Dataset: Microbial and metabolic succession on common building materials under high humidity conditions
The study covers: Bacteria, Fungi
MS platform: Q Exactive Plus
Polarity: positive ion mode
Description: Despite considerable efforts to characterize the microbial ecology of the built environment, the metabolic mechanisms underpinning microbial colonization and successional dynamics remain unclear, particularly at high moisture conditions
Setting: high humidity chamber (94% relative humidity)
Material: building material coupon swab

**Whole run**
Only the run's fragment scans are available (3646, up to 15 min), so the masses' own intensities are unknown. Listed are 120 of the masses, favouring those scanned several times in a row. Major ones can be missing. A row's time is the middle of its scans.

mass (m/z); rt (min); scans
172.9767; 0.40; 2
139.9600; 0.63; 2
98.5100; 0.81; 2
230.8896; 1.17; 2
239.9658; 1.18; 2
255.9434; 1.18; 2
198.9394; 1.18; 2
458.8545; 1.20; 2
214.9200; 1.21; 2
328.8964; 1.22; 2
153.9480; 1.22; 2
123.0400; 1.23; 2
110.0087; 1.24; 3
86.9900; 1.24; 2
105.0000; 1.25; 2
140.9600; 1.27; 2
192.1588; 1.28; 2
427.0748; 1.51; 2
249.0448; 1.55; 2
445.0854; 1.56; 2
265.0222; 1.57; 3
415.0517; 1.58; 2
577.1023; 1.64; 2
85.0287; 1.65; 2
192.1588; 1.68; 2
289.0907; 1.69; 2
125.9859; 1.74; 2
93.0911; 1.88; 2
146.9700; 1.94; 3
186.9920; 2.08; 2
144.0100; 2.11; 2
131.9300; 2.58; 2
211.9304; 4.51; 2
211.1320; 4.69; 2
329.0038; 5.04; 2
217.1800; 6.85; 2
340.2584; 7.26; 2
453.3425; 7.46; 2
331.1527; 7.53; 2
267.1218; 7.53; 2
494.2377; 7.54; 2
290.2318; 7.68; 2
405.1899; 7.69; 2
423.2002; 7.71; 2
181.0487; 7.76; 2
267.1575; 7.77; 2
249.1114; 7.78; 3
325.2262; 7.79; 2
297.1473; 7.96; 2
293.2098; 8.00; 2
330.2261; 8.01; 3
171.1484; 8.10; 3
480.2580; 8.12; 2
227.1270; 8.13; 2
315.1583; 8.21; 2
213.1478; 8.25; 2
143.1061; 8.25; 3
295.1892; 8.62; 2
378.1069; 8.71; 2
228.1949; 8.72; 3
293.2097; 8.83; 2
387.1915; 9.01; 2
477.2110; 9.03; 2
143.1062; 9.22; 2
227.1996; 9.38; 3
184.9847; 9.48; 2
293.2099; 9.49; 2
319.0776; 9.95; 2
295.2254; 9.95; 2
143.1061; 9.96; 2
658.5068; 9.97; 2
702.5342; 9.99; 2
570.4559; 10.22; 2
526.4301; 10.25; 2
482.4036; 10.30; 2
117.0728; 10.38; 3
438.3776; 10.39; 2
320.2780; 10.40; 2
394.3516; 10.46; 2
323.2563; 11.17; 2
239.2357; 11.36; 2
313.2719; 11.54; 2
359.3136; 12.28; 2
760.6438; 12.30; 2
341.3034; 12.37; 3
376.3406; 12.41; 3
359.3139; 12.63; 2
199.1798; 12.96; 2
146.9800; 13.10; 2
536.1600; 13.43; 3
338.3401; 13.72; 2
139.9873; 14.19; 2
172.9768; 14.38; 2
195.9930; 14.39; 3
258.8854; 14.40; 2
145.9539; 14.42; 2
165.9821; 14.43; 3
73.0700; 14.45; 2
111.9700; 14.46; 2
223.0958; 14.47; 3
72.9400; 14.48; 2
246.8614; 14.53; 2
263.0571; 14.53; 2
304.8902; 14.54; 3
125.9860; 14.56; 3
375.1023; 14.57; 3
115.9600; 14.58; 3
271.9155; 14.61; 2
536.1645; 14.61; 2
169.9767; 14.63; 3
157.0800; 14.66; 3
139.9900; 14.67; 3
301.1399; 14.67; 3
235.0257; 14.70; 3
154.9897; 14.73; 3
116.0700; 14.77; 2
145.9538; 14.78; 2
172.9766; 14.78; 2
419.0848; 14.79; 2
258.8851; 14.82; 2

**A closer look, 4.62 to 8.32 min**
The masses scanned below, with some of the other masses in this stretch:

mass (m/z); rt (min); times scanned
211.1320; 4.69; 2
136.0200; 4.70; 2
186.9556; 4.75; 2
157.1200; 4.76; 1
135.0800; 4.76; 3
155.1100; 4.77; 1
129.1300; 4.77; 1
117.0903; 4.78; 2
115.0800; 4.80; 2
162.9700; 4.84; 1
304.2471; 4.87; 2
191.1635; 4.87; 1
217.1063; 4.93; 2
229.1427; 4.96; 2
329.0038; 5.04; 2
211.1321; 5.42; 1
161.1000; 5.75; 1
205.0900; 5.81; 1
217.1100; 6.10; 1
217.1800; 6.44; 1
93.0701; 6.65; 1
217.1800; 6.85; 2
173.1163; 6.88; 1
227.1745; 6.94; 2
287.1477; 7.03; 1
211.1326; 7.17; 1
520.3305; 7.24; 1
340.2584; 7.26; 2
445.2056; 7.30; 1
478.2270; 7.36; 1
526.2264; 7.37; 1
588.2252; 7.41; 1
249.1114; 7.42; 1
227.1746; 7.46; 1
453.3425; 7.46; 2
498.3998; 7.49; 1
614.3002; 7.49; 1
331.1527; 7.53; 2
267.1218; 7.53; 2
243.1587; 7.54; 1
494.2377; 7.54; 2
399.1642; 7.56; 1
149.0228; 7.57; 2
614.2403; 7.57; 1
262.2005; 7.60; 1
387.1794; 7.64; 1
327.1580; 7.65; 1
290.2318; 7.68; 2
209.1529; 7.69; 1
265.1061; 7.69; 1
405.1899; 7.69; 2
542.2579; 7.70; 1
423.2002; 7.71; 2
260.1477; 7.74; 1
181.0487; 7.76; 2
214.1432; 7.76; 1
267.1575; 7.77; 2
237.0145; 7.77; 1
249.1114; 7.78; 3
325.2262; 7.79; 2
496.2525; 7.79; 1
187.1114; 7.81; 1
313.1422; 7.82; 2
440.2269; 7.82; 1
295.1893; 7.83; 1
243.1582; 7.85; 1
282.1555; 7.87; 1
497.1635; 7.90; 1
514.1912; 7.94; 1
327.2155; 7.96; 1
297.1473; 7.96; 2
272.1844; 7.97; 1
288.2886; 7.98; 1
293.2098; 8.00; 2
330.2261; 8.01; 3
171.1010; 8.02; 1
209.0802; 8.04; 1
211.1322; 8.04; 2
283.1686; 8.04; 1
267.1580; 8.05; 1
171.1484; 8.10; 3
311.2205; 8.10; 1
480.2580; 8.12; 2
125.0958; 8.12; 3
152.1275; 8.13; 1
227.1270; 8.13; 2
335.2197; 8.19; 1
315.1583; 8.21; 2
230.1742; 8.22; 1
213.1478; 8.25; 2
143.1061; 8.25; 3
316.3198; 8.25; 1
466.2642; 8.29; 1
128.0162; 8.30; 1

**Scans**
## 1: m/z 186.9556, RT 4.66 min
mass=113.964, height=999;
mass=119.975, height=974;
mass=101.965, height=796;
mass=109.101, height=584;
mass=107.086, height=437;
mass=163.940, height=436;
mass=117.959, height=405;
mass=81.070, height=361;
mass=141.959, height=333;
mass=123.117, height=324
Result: Likely inorganic or metal-containing ion. Estimated probability 0.80.

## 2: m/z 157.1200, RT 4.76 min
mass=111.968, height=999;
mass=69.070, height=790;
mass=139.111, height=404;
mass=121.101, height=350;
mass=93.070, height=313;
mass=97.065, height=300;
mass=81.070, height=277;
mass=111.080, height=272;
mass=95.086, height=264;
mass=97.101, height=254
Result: Ion formula C9H17O2+; adduct and structure open. Estimated probability 0.92.
Fragment ions:
  139.111: C9H15O+ (loss of H2O)
  121.101: C9H13+ (loss of 2 H2O)
  111.080: C7H11O+ (loss of C2H6O)
  97.101: C7H13+ (loss of C2H4O2)
  97.065: C6H9O+ (loss of C3H8O)
  95.086: C7H11+ (loss of C2H6O2)
  93.070: C7H9+
  81.070: C6H9+ (loss of C3H8O2)
  69.070: C5H9+ (loss of C4H8O2)

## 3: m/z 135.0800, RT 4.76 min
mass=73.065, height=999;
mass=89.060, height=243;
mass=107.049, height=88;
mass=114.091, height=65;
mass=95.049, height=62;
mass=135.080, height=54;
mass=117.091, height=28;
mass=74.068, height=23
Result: Ion formula C9H11O+; adduct and structure open.

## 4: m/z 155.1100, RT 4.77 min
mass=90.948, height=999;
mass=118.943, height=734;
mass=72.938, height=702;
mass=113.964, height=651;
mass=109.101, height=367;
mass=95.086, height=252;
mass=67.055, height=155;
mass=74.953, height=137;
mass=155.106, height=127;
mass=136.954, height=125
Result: Not annotated.

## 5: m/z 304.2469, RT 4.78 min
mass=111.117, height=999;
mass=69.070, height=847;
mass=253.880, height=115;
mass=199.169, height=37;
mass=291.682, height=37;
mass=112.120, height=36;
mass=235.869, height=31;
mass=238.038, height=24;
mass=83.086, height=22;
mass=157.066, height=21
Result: Tentatively 2,2,4-Trimethyl-1,3-pentadienol diisobutyrate, CC(C)C(=O)OCC(C)(C)C(OC(=O)C(C)C)C(C)C (C16H30O4, [M+NH4]+). Estimated probability 0.65. Likely class: Carboxylic acids and derivatives.
Chance of each structure for C16H30O4 [M+NH4]+:
  0.65 2,2,4-Trimethyl-1,3-pentadienol diisobutyrate, CC(C)C(=O)OCC(C)(C)C(OC(=O)C(C)C)C(C)C
  0.04 (3-butanoyloxy-2,2,4-trimethylpentyl) butanoate, CCCC(=O)OCC(C)(C)C(OC(=O)CCC)C(C)C
  0.31 other
Fragment ions:
  111.117: C8H15+
  69.070: C5H9+

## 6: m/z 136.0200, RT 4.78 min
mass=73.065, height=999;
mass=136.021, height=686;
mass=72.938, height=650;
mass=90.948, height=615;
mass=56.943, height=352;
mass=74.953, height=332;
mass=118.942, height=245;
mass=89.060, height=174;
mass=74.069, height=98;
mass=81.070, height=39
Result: No confident match or formula.

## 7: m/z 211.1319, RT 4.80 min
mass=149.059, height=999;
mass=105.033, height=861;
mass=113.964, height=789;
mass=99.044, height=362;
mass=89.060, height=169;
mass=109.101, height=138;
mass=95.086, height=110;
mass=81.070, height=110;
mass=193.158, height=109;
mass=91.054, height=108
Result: C12H19O3+; most likely C12H18O3 as [M+H]+. No structure assigned. Estimated probability 0.89.
Fragment ions:
  149.059: C9H9O2+
  109.101: C8H13+
  105.033: C7H5O+
  99.044: C5H7O2+
  95.086: C7H11+
  91.054: C7H7+
  81.070: C6H9+

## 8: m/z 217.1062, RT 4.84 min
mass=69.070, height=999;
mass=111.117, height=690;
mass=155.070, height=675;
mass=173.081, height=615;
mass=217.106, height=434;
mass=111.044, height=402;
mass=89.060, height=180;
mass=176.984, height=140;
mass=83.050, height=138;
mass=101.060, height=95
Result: C10H17O5+; most likely C10H16O5 as [M+H]+. No structure assigned. Estimated probability 0.88.
Fragment ions:
  217.106: precursor
  173.081: C8H13O4+ (loss of C2H4O)
  155.070: C8H11O3+ (loss of C2H6O2)
  111.117: C8H15+
  111.044: C6H7O2+
  101.060: C5H9O2+
  89.060: C4H9O2+
  83.050: C5H7O+
  69.070: C5H9+

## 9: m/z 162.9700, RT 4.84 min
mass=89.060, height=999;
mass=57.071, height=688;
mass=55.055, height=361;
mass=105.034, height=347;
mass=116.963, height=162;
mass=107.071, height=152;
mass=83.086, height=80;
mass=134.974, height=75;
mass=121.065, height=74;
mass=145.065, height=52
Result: Unassigned.

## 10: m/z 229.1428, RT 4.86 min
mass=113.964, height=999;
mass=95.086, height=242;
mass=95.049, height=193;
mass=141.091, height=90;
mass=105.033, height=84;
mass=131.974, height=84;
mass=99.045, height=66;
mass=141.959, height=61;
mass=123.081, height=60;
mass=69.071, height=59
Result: Ion formula C12H21O4+; adduct and structure open. This ion alone may not settle the call. Some main peaks are unassigned, so the spectrum may be mixed.

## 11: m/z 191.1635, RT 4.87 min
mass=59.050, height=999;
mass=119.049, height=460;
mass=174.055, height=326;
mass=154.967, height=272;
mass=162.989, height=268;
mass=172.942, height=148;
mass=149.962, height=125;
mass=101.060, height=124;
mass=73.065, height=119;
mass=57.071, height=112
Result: C10H23O3+; most likely C10H22O3 as [M+H]+. No structure assigned. Some main peaks are unassigned, so the spectrum may be mixed.

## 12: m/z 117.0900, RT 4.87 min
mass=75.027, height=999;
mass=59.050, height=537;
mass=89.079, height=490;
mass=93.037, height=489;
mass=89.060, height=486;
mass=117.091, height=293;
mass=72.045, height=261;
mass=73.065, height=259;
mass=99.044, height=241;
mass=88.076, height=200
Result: Ion formula C6H13O2+; adduct and structure open. Some main peaks are unassigned, so the spectrum may be mixed.

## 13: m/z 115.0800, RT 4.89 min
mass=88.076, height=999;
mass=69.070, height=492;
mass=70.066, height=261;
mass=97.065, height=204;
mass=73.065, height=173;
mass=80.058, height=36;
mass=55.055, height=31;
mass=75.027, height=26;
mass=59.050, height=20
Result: No annotation.

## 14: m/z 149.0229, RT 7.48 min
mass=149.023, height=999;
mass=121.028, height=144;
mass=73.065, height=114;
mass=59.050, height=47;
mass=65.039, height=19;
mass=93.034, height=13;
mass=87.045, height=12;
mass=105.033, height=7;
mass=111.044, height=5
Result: Ion formula C8H5O3+; adduct and structure open. Estimated probability 1.00.
Fragment ions:
  149.023: precursor
  121.028: C7H5O2+ (loss of CO)
  105.033: C7H5O+ (loss of CO2)
  93.034: C6H5O+ (loss of C2O2)
  65.039: C5H5+ (loss of C3O3)

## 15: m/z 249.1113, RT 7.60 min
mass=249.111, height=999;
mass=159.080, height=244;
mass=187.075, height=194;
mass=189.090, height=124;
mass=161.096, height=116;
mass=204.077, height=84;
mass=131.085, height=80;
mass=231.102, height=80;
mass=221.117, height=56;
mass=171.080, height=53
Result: Ion formula C14H17O4+; adduct and structure open. Estimated probability 1.00.
Fragment ions:
  249.111: precursor
  231.102: C14H15O3+ (loss of H2O)
  221.117: C13H17O3+ (loss of CO)
  204.077: C12H12O3+•
  189.090: C12H13O2+ (loss of C2H4O2)
  187.075: C12H11O2+ (loss of C2H6O2)
  171.080: C12H11O+ (loss of C2H6O3)
  161.096: C11H13O+ (loss of C3H4O3)
  159.080: C11H11O+ (loss of C3H6O3)
  131.085: C10H11+

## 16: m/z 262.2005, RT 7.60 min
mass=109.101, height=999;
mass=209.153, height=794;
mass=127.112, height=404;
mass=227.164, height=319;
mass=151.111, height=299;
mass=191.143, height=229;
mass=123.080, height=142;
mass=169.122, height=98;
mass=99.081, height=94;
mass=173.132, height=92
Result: C13H28NO4+; most likely C13H24O4 as [M+NH4]+. No structure assigned. Estimated probability 0.99.
Chance of each structure for C13H24O4 [M+NH4]+:
  0.11 CC(=O)CCC(O)C1(C)CCC(C(C)(C)O)O1
  0.89 other
Fragment ions:
  227.164: C13H23O3+ (loss of H2O + NH3)
  209.153: C13H21O2+ (loss of 2 H2O + NH3)
  191.143: C13H19O+
  173.132: C13H17+
  169.122: C10H17O2+
  151.111: C10H15O+
  127.112: C8H15O+
  123.080: C8H11O+
  109.101: C8H13+
  99.081: C6H11O+

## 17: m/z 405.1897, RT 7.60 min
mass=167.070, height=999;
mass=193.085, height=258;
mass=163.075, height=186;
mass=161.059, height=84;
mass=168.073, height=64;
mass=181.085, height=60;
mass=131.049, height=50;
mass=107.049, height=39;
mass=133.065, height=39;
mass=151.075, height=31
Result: Ion formula C22H29O7+; adduct and structure open. Estimated probability 1.00.
Fragment ions:
  193.085: C11H13O3+
  181.085: C10H13O3+
  167.070: C9H11O3+
  163.075: C10H11O2+
  161.059: C10H9O2+
  131.049: C9H7O+

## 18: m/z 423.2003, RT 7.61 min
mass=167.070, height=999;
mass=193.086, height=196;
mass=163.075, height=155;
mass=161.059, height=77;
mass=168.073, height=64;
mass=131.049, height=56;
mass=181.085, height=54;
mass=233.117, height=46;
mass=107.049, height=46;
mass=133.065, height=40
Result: Tentatively 5,5'-Dimethoxysecoisolariciresinol, COc1cc(CC(CO)C(CO)Cc2cc(OC)c(O)c(OC)c2)cc(OC)c1O (C22H30O8, [M+H]+). Estimated probability 0.56. Likely class: Dibenzylbutane lignans.
Chance of each structure for C22H30O8 [M+H]+:
  0.56 5,5'-Dimethoxysecoisolariciresinol, COc1cc(CC(CO)C(CO)Cc2cc(OC)c(O)c(OC)c2)cc(OC)c1O
  0.04 COc1cc(CC(O)C(O)CC(O)CCc2cc(OC)c(O)c(OC)c2)ccc1O
  0.40 other
Fragment ions:
  233.117: C14H17O3+
  193.086: C11H13O3+
  181.085: C10H13O3+
  167.070: C9H11O3+
  163.075: C10H11O2+
  161.059: C10H9O2+
  131.049: C9H7O+
  107.049: C7H7O+

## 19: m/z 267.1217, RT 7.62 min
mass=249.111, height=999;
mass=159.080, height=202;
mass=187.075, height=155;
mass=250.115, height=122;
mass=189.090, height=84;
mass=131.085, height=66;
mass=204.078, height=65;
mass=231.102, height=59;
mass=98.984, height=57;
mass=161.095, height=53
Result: C14H19O5+; most likely C14H18O5 as [M+H]+. No structure assigned. Estimated probability 0.93.
Fragment ions:
  249.111: C14H17O4+ (loss of H2O)
  231.102: C14H15O3+ (loss of 2 H2O)
  189.090: C12H13O2+ (loss of C2H6O3)
  187.075: C12H11O2+
  161.095: C11H13O+
  159.080: C11H11O+
  131.085: C10H11+

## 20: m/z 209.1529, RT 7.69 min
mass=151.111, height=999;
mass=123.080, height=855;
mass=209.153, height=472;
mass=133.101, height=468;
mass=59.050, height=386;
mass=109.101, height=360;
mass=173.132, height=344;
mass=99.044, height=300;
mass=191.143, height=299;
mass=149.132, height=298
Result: Ion formula C13H21O2+; adduct and structure open. Estimated probability 1.00.
Fragment ions:
  209.153: precursor
  191.143: C13H19O+ (loss of H2O)
  173.132: C13H17+ (loss of 2 H2O)
  151.111: C10H15O+ (loss of C3H6O)
  149.132: C11H17+ (loss of C2H4O2)
  133.101: C10H13+ (loss of C3H8O2)
  123.080: C8H11O+ (loss of C5H10O)
  109.101: C8H13+
  99.044: C5H7O2+
  59.050: C3H7O+

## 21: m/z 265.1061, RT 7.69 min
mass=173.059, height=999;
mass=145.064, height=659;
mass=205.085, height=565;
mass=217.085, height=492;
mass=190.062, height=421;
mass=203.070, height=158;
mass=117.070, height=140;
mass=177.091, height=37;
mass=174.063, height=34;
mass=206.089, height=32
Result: Ion formula C14H17O5+; adduct and structure open. Estimated probability 1.00.
Fragment ions:
  217.085: C13H13O3+ (loss of CH4O2)
  205.085: C12H13O3+ (loss of C2H4O2)
  203.070: C12H11O3+ (loss of C2H6O2)
  190.062: C11H10O3+•
  173.059: C11H9O2+ (loss of C3H8O3)
  145.064: C10H9O+
  117.070: C9H9+

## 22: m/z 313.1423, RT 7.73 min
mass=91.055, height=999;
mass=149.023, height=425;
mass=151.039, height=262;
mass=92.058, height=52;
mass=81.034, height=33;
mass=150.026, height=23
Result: Benzyl butyl phthalate, CCCCOC(=O)c1ccccc1C(=O)OCc1ccccc1 or a close isomer (C19H20O4, [M+H]+). Estimated probability 0.96. Likely class: Benzene and substituted derivatives.
Chance of each structure for C19H20O4 [M+H]+:
  0.47 Benzyl butyl phthalate, CCCCOC(=O)c1ccccc1C(=O)OCc1ccccc1
  0.53 other
Fragment ions:
  151.039: C8H7O3+
  149.023: C8H5O3+
  91.055: C7H7+

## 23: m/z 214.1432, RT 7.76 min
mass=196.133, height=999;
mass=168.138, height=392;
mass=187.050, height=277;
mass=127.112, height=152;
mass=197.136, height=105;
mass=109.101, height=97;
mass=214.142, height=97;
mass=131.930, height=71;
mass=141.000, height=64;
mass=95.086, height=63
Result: Ion formula C11H20NO3+; adduct and structure open. Estimated probability 1.00.
Fragment ions:
  214.142: precursor
  196.133: C11H18NO2+ (loss of H2O)
  168.138: C10H18NO+ (loss of CH2O2)
  127.112: C8H15O+ (loss of C3H5NO2)
  109.101: C8H13+
  95.086: C7H11+

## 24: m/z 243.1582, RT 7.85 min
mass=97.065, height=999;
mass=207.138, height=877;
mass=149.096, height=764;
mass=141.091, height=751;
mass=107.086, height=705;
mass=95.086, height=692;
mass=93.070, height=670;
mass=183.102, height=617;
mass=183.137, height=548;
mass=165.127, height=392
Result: C13H23O4+; most likely C13H22O4 as [M+H]+. No structure assigned. Estimated probability 0.92.
Fragment ions:
  207.138: C13H19O2+ (loss of 2 H2O)
  183.137: C11H19O2+ (loss of C2H4O2)
  183.102: C10H15O3+ (loss of C3H8O)
  165.127: C11H17O+ (loss of C2H6O3)
  149.096: C10H13O+
  141.091: C8H13O2+
  107.086: C8H11+
  97.065: C6H9O+
  95.086: C7H11+
  93.070: C7H9+

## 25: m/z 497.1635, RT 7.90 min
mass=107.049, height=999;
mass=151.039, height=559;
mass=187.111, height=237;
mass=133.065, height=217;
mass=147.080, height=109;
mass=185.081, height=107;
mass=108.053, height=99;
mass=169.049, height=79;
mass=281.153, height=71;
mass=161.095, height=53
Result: C23H29O12+; most likely C23H28O12 as [M+H]+. No structure assigned. Estimated probability 0.99. Likely class: Tannins.
Chance of each structure for C23H28O12 [M+H]+:
  0.13 COc1cc(C(=O)OCC2OC(Oc3cc(OC)c(OC)c(OC)c3)C(O)C(O)C2O)ccc1O
  0.87 other
Fragment ions:
  281.153: C19H21O2+
  187.111: C13H15O+
  185.081: C9H13O4+
  169.049: C8H9O4+
  161.095: C11H13O+
  151.039: C8H7O3+
  147.080: C10H11O+
  133.065: C9H9O+
  107.049: C7H7O+

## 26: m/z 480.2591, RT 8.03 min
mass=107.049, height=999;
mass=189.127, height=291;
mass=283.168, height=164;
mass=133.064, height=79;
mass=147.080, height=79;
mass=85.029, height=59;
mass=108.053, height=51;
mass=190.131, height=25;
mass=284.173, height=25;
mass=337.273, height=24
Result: 2-[1,7-bis(4-hydroxyphenyl)heptan-3-yloxy]-6-(hydroxymethyl)oxane-3,4,5-triol, C25H34O8, [M+NH4]+, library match (level 2). SMILES OCC1OC(OC(CCCCc2ccc(O)cc2)CCc2ccc(O)cc2)C(O)C(O)C1O A positional isomer or stereoisomer could give the same spectrum.
Fragment ions:
  283.168: C19H23O2+
  189.127: C13H17O+
  147.080: C10H11O+
  133.064: C9H9O+
  107.049: C7H7O+
  85.029: C4H5O2+

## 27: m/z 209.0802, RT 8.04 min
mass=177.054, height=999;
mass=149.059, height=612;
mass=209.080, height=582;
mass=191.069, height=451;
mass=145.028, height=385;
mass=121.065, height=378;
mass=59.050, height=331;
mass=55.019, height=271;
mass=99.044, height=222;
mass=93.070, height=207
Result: Ion formula C11H13O4+; adduct and structure open. Estimated probability 1.00. Likely class: Phenols.
Fragment ions:
  209.080: precursor
  191.069: C11H11O3+ (loss of H2O)
  177.054: C10H9O3+ (loss of CH4O)
  149.059: C9H9O2+ (loss of C2H4O2)
  145.028: C9H5O2+
  121.065: C8H9O+ (loss of C3H4O3)
  99.044: C5H7O2+
  93.070: C7H9+
  59.050: C3H7O+
  55.019: C3H3O+

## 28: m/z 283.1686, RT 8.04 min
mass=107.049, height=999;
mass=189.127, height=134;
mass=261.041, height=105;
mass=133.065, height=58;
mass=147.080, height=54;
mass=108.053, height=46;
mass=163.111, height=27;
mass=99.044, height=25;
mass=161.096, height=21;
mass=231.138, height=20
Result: Ion formula C19H23O2+; adduct and structure open. Estimated probability 1.00.
Chance of each structure for C19H24O3 [M+H-H2O]+:
  0.10 Centrolobol, Oc1ccc(CCCCC(O)CCc2ccc(O)cc2)cc1
  0.90 other
Fragment ions:
  189.127: C13H17O+ (loss of C6H6O)
  147.080: C10H11O+
  133.065: C9H9O+
  107.049: C7H7O+

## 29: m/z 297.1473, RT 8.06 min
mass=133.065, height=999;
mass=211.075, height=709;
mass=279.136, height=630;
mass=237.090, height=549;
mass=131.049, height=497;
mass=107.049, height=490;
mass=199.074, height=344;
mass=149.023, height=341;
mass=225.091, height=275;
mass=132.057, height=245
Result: C19H21O3+; most likely C19H20O3 as [M+H]+. No structure assigned. Estimated probability 0.96.
Chance of each structure for C19H20O3 [M+H]+:
  0.09 acerogenin C, O=C1CCCCc2ccc(O)c(c2)Oc2ccc(cc2)CC1
  0.05 Acerogenin L, O=C1CCCCc2ccc(cc2)Oc2cc(ccc2O)CC1
  0.86 other
Fragment ions:
  279.136: C19H19O2+ (loss of H2O)
  237.090: C16H13O2+ (loss of C3H8O)
  225.091: C15H13O2+ (loss of C4H8O)
  211.075: C14H11O2+ (loss of C5H10O)
  199.074: C13H11O2+ (loss of C6H10O)
  149.023: C8H5O3+
  133.065: C9H9O+
  132.057: C9H8O+•
  131.049: C9H7O+
  107.049: C7H7O+

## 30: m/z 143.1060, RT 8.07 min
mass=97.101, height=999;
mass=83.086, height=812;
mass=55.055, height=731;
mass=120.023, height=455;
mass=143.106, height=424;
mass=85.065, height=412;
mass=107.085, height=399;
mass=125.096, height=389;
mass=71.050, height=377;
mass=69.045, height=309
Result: C8H15O2+; most likely C8H14O2 as [M+H]+. No structure assigned. Estimated probability 0.72.
Chance of each structure for C8H14O2 [M+H]+:
  0.08 CCCC1CCCC(=O)O1
  0.04 gamma-Octanolactone, CCCCC1CCC(=O)O1
  0.88 other
Fragment ions:
  143.106: precursor
  125.096: C8H13O+ (loss of H2O)
  107.085: C8H11+ (loss of 2 H2O)
  97.101: C7H13+ (loss of CH2O2)
  85.065: C5H9O+ (loss of C3H6O)
  83.086: C6H11+ (loss of C2H4O2)
  71.050: C4H7O+ (loss of C4H8O)
  55.055: C4H7+ (loss of C4H8O2)

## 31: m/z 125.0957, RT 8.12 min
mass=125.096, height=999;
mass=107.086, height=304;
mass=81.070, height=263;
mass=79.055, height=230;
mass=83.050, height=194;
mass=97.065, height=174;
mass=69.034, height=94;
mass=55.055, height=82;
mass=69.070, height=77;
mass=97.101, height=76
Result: Ion formula C8H13O+; adduct and structure open. Estimated probability 1.00.
Fragment ions:
  125.096: precursor
  107.086: C8H11+ (loss of H2O)
  97.101: C7H13+ (loss of CO)
  97.065: C6H9O+ (loss of C2H4)
  83.050: C5H7O+ (loss of C3H6)
  81.070: C6H9+ (loss of C2H4O)
  79.055: C6H7+ (loss of C2H6O)
  69.070: C5H9+ (loss of C3H4O)
  69.034: C4H5O+ (loss of C4H8)
  55.055: C4H7+ (loss of C4H6O)

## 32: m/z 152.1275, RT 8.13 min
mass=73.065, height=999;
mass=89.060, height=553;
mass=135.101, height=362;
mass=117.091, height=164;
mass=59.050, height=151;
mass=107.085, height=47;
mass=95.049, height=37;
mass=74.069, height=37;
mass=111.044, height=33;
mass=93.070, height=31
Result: C6H18NO3+; most likely C6H14O3 as [M+NH4]+. No structure assigned. Estimated probability 0.99. Likely class: Organooxygen compounds.
Chance of each structure for C6H14O3 [M+NH4]+:
  0.50 2-(2-Ethoxyethoxy)ethanol, CCOCCOCCO
  0.50 other
Fragment ions:
  135.101: C6H15O3+ (loss of NH3)
  117.091: C6H13O2+ (loss of H2O + NH3)
  89.060: C4H9O2+
  73.065: C4H9O+
  59.050: C3H7O+

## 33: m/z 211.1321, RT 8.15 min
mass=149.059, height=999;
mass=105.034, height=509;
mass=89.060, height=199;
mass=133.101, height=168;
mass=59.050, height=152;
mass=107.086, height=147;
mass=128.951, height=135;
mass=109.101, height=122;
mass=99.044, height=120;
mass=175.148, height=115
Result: Ion formula C12H19O3+; adduct and structure open. Estimated probability 0.99.
Fragment ions:
  149.059: C9H9O2+
  133.101: C10H13+ (loss of C2H6O3)
  109.101: C8H13+
  107.086: C8H11+
  105.034: C7H5O+
  99.044: C5H7O2+
  59.050: C3H7O+

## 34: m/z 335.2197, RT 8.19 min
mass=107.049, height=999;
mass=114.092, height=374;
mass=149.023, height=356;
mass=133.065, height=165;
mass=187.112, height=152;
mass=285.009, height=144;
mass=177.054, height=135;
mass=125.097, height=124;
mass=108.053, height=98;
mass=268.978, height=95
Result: Ion formula C20H31O4+; adduct and structure open. Estimated probability 0.90.
Fragment ions:
  187.112: C13H15O+
  177.054: C10H9O3+
  149.023: C8H5O3+
  133.065: C9H9O+
  125.097: C8H13O+
  107.049: C7H7O+

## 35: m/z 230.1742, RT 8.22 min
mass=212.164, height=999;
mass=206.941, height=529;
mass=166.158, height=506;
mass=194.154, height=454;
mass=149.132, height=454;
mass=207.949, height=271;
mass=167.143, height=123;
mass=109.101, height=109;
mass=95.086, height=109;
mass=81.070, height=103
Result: Ion formula C12H24NO3+; adduct and structure open. Estimated probability 1.00.
Fragment ions:
  212.164: C12H22NO2+ (loss of H2O)
  194.154: C12H20NO+ (loss of 2 H2O)
  167.143: C11H19O+ (loss of CH5NO2)
  166.158: C11H20N+ (loss of CH2O2 + H2O)
  149.132: C11H17+
  109.101: C8H13+
  95.086: C7H11+
  81.070: C6H9+

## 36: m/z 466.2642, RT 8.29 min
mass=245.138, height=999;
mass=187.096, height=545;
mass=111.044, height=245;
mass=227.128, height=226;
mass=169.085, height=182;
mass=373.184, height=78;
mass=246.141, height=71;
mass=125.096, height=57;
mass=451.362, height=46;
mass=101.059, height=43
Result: C21H40NO10+; most likely C21H36O10 as [M+NH4]+. No structure assigned. Estimated probability 0.95.
Chance of each structure for C21H36O10 [M+NH4]+:
  0.06 CC(O)COC(=O)CCCCC(=O)OCC(C)OC(=O)CCCCC(=O)OCC(C)O (in silico)
  0.04 CC(COC(=O)CCCCC(=O)O)OCC(C)OCC(C)OC(=O)CCCCC(=O)O
  0.90 other
Fragment ions:
  373.184: C18H29O8+
  245.138: C12H21O5+
  227.128: C12H19O4+
  187.096: C9H15O4+
  169.085: C9H13O3+
  125.096: C8H13O+
  111.044: C6H7O2+
  101.059: C5H9O2+

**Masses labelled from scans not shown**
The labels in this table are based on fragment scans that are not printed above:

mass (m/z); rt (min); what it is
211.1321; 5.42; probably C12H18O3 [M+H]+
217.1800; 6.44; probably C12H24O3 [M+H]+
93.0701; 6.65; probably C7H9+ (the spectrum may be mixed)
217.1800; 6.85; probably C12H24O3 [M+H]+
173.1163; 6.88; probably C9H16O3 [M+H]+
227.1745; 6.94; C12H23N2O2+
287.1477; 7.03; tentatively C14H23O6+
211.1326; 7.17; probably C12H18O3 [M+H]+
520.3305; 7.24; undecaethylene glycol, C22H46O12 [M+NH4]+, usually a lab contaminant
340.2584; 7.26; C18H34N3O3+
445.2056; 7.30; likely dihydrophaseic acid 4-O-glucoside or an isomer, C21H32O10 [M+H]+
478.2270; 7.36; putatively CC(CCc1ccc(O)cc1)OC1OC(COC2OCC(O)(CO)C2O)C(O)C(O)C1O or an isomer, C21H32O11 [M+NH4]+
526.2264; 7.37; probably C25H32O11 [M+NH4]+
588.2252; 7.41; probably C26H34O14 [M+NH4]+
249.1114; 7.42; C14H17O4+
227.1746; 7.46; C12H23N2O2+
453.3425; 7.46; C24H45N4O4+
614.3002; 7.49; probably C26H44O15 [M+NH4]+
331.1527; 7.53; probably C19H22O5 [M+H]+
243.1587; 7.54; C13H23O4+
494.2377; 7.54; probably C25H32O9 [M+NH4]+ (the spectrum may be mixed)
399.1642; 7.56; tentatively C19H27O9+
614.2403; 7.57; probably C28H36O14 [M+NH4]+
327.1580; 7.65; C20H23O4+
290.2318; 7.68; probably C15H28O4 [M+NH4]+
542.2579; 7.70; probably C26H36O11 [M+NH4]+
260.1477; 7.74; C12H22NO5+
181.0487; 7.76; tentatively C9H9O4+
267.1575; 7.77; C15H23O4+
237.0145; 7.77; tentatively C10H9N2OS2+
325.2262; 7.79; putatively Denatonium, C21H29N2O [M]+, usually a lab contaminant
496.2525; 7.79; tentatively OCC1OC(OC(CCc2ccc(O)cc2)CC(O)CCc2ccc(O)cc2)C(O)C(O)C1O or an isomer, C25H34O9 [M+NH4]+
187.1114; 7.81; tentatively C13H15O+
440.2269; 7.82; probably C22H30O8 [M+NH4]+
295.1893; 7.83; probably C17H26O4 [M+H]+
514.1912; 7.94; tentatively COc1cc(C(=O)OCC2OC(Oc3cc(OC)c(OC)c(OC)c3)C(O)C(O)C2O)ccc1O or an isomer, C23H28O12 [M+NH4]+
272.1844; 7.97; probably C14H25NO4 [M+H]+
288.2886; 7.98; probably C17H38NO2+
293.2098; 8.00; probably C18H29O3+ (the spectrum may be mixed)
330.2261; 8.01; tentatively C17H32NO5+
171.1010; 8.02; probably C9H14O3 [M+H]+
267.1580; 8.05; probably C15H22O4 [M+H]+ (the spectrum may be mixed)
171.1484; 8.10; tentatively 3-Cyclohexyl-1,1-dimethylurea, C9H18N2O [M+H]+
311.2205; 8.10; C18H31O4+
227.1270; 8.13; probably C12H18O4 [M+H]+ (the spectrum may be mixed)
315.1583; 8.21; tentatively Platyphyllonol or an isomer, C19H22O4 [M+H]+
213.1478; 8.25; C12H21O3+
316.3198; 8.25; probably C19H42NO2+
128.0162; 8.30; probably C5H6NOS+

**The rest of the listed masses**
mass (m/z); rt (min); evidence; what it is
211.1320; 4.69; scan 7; probably C12H18O3 [M+H]+
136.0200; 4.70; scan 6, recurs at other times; unassigned (perhaps background, or a peak's tail)
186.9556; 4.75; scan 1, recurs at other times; probably an inorganic or metal-containing ion (perhaps background, or a peak's tail)
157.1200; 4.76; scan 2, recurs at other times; C9H17O2+ (perhaps background, or a peak's tail)
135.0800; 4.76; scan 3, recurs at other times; probably C9H11O+ (perhaps background, or a peak's tail)
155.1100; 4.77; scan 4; unassigned
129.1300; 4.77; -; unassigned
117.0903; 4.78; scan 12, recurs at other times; probably C6H13O2+ (the spectrum may be mixed) (perhaps background, or a peak's tail)
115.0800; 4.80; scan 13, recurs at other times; unassigned (perhaps background, or a peak's tail)
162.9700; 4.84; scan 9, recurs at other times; unassigned (perhaps background, or a peak's tail)
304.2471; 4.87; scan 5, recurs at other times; tentatively 2,2,4-Trimethyl-1,3-pentadienol diisobutyrate, C16H30O4 [M+NH4]+, usually a lab contaminant (perhaps background, or a peak's tail)
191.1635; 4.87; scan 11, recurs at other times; probably C10H22O3 [M+H]+ (the spectrum may be mixed) (perhaps background, or a peak's tail)
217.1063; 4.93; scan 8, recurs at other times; probably C10H16O5 [M+H]+ (perhaps background, or a peak's tail)
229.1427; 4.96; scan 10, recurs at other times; probably C12H21O4+ (the spectrum may be mixed) (perhaps background, or a peak's tail)
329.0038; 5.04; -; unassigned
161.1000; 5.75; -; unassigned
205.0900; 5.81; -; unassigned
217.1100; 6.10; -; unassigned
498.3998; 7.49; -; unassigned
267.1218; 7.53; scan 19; probably C14H18O5 [M+H]+
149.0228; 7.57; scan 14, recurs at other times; C8H5O3+ (perhaps background, or a peak's tail)
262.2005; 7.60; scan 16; probably C13H24O4 [M+NH4]+
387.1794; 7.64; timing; probably [M+H-2H2O]+ of the molecule that gives 423.2002 (tentatively 5,5'-Dimethoxysecoisolariciresinol)
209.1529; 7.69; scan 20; C13H21O2+
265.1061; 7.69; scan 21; C14H17O5+
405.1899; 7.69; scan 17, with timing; probably [M+H-H2O]+ of the molecule that gives 423.2002 (tentatively 5,5'-Dimethoxysecoisolariciresinol)
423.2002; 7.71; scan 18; tentatively 5,5'-Dimethoxysecoisolariciresinol, C22H30O8 [M+H]+
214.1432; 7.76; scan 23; C11H20NO3+
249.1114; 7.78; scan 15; C14H17O4+
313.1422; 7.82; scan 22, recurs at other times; Benzyl butyl phthalate or an isomer, C19H20O4 [M+H]+, usually a lab contaminant (perhaps background, or a peak's tail)
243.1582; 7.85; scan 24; probably C13H22O4 [M+H]+
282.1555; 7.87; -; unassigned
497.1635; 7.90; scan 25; probably C23H28O12 [M+H]+
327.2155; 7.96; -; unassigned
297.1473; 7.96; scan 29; probably C19H20O3 [M+H]+
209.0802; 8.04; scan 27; C11H13O4+
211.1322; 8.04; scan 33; C12H19O3+
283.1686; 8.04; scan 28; C19H23O2+
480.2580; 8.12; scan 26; putatively 2-[1,7-bis(4-hydroxyphenyl)heptan-3-yloxy]-6-(hydroxymethyl)oxane-3,4,5-triol or an isomer, C25H34O8 [M+NH4]+
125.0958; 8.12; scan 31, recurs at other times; C8H13O+ (perhaps background, or a peak's tail)
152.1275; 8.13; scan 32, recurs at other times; probably C6H14O3 [M+NH4]+ (perhaps background, or a peak's tail)
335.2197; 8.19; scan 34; C20H31O4+
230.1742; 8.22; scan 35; C12H24NO3+
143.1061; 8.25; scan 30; probably C8H14O2 [M+H]+
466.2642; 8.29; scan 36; probably C21H36O10 [M+NH4]+

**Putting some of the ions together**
- At 7.71 min, 3 masses probably come from one molecule, tentatively 5,5'-Dimethoxysecoisolariciresinol (C22H30O8): 423.2002 [M+H]+, 405.1899 [M+H-H2O]+ and 387.1794 [M+H-2H2O]+.